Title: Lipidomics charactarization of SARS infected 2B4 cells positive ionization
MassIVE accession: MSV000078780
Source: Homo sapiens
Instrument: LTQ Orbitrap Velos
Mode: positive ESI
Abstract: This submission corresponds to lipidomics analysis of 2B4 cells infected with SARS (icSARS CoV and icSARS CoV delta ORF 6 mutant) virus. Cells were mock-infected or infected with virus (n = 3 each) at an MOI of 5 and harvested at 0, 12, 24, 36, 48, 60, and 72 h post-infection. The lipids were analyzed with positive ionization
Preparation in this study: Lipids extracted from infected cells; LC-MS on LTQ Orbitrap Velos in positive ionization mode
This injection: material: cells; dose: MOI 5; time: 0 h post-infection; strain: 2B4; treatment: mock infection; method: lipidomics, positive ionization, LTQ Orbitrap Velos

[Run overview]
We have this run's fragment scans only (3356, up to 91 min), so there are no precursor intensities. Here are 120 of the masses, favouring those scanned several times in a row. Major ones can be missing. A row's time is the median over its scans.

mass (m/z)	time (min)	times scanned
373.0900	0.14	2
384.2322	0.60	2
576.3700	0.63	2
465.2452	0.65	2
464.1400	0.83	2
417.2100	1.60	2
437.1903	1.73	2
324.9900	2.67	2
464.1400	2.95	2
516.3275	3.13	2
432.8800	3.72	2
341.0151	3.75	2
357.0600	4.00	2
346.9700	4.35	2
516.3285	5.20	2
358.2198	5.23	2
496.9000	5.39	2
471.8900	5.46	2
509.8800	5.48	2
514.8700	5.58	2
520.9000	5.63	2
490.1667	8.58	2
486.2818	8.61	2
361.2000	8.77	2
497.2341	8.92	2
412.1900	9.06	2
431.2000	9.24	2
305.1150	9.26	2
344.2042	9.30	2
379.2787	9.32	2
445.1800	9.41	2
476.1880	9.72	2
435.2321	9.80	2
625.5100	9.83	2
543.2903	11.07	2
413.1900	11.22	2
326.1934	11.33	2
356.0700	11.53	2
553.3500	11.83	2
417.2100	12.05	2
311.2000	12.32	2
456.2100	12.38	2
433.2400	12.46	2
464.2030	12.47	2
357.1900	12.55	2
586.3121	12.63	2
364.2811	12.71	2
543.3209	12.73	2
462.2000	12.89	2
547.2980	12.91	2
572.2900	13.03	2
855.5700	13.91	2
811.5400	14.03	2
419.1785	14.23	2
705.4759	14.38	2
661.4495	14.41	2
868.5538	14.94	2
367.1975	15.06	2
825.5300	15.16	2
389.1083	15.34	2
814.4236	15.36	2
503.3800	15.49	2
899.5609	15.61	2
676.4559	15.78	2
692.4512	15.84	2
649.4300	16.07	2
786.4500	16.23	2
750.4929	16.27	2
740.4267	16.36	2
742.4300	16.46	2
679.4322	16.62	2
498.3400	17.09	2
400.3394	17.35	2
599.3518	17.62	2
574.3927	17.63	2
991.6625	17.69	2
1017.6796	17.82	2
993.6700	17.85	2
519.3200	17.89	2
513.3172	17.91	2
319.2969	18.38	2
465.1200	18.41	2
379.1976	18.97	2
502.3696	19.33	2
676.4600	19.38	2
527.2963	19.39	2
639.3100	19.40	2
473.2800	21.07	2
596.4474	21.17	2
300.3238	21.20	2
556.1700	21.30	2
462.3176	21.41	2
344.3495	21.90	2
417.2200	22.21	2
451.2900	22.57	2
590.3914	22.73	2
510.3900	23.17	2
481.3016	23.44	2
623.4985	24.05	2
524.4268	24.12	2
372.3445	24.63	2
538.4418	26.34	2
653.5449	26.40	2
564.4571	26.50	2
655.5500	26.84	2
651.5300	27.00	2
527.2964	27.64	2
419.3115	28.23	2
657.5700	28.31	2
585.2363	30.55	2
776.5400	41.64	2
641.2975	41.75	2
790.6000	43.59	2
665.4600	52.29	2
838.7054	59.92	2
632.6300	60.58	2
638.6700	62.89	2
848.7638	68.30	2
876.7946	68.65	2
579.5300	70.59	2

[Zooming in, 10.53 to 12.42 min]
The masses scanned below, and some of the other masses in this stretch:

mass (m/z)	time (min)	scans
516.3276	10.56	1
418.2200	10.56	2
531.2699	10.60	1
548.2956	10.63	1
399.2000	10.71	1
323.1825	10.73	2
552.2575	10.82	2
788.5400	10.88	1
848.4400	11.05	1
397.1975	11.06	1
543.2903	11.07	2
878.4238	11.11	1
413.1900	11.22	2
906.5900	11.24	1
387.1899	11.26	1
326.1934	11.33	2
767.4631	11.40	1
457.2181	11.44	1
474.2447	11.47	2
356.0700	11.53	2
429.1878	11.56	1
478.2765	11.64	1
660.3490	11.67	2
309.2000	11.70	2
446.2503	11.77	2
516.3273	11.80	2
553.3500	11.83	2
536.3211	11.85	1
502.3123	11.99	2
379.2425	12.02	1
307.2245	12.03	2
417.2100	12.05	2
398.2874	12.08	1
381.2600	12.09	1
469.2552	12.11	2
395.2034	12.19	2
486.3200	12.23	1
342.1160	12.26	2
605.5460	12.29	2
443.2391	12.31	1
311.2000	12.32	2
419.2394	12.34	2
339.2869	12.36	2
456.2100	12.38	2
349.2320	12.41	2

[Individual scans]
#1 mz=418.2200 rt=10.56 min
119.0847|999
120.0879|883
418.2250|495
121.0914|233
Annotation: By mass alone: 119.0847 C9H11+. Formula: undetermined. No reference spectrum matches.

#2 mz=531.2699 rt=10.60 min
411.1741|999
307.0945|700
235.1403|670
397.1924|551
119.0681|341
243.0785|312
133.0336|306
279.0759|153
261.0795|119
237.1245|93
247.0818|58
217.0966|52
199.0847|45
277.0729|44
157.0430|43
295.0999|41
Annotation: Best ion formula, uncertain: C33H39O6+. This ion alone may not settle the call. Much of the strong signal is not assigned to this ion.

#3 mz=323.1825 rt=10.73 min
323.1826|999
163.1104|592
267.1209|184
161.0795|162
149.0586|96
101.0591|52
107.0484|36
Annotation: Best ion formula, uncertain: C18H27O5+.
Structure candidates for C18H26O5 [M+H]+, most likely first:
CC(C)(C)c1cc(CCC(=O)OCC2(CO)COC2)ccc1O (in silico) (14%)
not listed (86%)
Peak assignments:
m/z 101.0591 C5H9O2+
m/z 107.0484 C7H7O+
m/z 149.0586 C9H9O2+
m/z 161.0795 C7H13O4+
m/z 163.1104 C11H15O+
m/z 267.1209 C14H19O5+ loss of C4H8
m/z 323.1826 C18H27O5+ precursor

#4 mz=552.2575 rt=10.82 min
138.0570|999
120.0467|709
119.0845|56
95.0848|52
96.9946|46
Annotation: Candidate ion formulas, none certain: C28H42NO8S+ 0.75. Under C28H42NO8S+: fragments: 138.0570 C4H12NO2S+, 120.0467 C4H10NOS+, 119.0845 C9H11+, 96.9946 CH5O3S+, 95.0848 C7H11+. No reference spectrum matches.

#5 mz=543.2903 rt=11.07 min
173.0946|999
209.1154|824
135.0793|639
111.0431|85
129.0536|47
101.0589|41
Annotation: Best ion formula, uncertain: C31H43O8+.
Peak assignments:
m/z 101.0589 C5H9O2+
m/z 111.0431 C6H7O2+
m/z 129.0536 C6H9O3+
m/z 135.0793 C9H11O+
m/z 173.0946 C12H13O+
m/z 209.1154 C12H17O3+

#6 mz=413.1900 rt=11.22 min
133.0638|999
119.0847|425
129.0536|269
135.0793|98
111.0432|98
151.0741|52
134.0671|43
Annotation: Best ion formula, uncertain: C22H30NaO6+. This scan alone may not settle the call.
Peak assignments:
m/z 111.0432 C6H7O2+
m/z 119.0847 C9H11+
m/z 129.0536 C6H9O3+
m/z 133.0638 C9H9O+
m/z 135.0793 C9H11O+
m/z 151.0741 C9H11O2+

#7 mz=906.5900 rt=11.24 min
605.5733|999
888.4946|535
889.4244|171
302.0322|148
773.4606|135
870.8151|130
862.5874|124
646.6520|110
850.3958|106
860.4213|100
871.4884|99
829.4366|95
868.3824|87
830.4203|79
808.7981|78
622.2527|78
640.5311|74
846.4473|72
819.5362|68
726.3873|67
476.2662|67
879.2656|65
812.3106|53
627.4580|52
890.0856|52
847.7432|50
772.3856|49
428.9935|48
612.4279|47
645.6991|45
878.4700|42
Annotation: Best ion formula, uncertain: C47H87NO13P+. What was isolated is the M+2 isotope of that ion.

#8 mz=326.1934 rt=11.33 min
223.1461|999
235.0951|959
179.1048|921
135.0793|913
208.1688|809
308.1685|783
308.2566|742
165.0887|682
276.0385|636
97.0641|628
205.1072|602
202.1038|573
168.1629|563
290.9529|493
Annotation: The ion is C17H28NO5+. This scan alone may not settle the call.

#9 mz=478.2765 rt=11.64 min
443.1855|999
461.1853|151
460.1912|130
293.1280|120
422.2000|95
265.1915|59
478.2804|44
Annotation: The ion is C26H40NO7+. This scan alone may not settle the call. Much of the strong signal is not assigned to this ion.

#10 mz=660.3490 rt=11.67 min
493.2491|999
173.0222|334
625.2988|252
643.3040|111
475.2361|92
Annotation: The ion is C39H50NO8+. This scan alone may not settle the call.

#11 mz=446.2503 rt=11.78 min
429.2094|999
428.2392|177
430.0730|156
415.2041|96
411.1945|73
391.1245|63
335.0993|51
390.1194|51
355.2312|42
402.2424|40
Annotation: Best ion formula, uncertain: C25H36NO6+. Much of the strong signal is not assigned to this ion.

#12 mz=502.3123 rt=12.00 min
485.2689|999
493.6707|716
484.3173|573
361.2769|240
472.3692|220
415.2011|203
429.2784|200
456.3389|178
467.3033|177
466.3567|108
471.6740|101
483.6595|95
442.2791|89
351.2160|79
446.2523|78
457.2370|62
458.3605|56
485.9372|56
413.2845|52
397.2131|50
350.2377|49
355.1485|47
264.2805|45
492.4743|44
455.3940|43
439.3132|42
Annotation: Best ion formula, uncertain: C29H44NO6+. This scan alone may not settle the call. Much of the strong signal is not assigned to this ion.

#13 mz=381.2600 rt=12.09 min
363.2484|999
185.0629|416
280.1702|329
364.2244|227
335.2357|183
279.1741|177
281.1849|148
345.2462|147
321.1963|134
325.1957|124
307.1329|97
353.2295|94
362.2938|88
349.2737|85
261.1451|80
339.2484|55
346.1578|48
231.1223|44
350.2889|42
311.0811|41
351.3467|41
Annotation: Best ion formula, uncertain: C22H37O5+.

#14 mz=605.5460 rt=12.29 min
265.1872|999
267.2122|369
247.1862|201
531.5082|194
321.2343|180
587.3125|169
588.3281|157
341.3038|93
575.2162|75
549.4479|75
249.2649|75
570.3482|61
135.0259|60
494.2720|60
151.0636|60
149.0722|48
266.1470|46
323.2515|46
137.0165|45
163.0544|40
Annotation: Best ion formula, uncertain: C39H73O4+.

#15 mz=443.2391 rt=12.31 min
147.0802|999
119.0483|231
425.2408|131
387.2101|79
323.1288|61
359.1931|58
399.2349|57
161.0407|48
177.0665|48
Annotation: Best ion formula, uncertain: C26H35O6+.
Peak assignments:
m/z 119.0483 C8H7O+
m/z 147.0802 C10H11O+

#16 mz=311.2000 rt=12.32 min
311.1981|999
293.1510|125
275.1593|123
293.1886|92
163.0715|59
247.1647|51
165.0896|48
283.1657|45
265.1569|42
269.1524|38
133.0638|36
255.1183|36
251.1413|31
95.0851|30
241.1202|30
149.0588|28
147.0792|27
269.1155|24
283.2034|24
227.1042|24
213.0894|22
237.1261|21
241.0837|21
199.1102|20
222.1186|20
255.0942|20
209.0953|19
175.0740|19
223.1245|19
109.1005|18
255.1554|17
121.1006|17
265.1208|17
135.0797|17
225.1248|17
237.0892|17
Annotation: Best ion formula, uncertain: C21H27O2+.
Peak assignments:
m/z 95.0851 C7H11+
m/z 109.1005 C8H13+
m/z 121.1006 C9H13+
m/z 133.0638 C9H9O+
m/z 135.0797 C9H11O+
m/z 147.0792 C10H11O+
m/z 149.0588 C9H9O2+
m/z 165.0896 C10H13O2+
m/z 175.0740 C11H11O2+
m/z 199.1102 C14H15O+
m/z 209.0953 C15H13O+
m/z 213.0894 C14H13O2+ loss of C7H14
m/z 225.1248 C16H17O+ loss of C5H10O
m/z 227.1042 C15H15O2+ loss of C6H12
m/z 237.1261 C17H17O+ loss of C4H10O
m/z 241.1202 C16H17O2+ loss of C5H10
m/z 251.1413 C18H19O+ loss of C3H8O
m/z 265.1569 C19H21O+ loss of C2H6O
m/z 269.1524 C18H21O2+ loss of C3H6
m/z 283.2034 C20H27O+ loss of CO
m/z 293.1886 C21H25O+ loss of H2O
m/z 311.1981 C21H27O2+ precursor

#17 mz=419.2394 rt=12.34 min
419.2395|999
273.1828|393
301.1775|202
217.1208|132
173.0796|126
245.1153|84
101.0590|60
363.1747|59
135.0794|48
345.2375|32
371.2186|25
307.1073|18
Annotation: Precursor loses C6H10O4 to 273.1828. Candidate ion formulas, none certain: C24H35O6+ 0.67. Under C24H35O6+: assigned ions: 371.2186 C23H31O4+, 301.1775 C19H25O3+, 273.1828 C18H25O2+, 245.1153 C15H17O3+, 217.1208 C14H17O2+, 173.0796 C8H13O4+, 135.0794 C9H11O+, 101.0590 C5H9O2+. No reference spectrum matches.

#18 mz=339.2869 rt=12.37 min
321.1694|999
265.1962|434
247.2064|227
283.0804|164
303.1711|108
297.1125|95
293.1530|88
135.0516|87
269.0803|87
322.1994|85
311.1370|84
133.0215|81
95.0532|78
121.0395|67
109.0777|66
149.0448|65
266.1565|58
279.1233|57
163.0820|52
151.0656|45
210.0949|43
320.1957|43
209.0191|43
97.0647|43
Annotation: The ion is C21H39O3+. This scan alone may not settle the call. Much of the strong signal is not assigned to this ion.

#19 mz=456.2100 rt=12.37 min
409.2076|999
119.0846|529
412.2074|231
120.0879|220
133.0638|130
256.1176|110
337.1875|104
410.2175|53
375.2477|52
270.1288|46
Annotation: By mass alone: 119.0846 C9H11+. Candidate ion formulas, none certain: C24H30N3O6+ 0.09. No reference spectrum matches.

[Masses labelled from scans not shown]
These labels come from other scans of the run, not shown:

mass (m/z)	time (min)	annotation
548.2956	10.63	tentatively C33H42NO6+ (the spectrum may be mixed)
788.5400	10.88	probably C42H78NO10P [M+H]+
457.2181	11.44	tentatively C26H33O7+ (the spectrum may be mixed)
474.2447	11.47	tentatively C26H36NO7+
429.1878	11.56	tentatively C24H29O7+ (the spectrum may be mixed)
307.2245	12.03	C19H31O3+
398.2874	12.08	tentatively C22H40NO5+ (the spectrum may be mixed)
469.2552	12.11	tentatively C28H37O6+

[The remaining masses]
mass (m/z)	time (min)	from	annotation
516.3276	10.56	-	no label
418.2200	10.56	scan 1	no label
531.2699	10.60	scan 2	tentatively C33H39O6+ (the spectrum may be mixed)
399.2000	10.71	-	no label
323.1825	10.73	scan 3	tentatively C18H27O5+
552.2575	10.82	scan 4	no label
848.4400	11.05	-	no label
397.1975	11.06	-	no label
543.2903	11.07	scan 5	tentatively C31H43O8+
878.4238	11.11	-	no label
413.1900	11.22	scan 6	tentatively C22H30NaO6+
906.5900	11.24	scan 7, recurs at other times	perhaps an isotope peak of C47H87NO13P+ (perhaps background, or a peak's tail)
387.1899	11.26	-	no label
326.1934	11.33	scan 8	probably C17H28NO5+
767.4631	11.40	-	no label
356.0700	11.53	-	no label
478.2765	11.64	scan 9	probably C26H40NO7+ (the spectrum may be mixed)
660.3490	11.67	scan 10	probably C39H50NO8+
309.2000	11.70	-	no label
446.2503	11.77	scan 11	tentatively C25H36NO6+ (the spectrum may be mixed)
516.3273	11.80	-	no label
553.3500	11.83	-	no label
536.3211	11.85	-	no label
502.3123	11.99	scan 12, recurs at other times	tentatively C29H44NO6+ (the spectrum may be mixed) (perhaps background, or a peak's tail)
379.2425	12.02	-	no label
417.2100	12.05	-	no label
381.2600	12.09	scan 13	tentatively C22H37O5+
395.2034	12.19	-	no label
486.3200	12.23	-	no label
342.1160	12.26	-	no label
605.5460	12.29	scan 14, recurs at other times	tentatively C39H73O4+ (perhaps background, or a peak's tail)
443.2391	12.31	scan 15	tentatively C26H35O6+
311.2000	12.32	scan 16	tentatively C21H27O2+
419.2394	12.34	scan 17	no label
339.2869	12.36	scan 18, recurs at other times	probably C21H39O3+ (the spectrum may be mixed) (perhaps background, or a peak's tail)
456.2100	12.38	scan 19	no label
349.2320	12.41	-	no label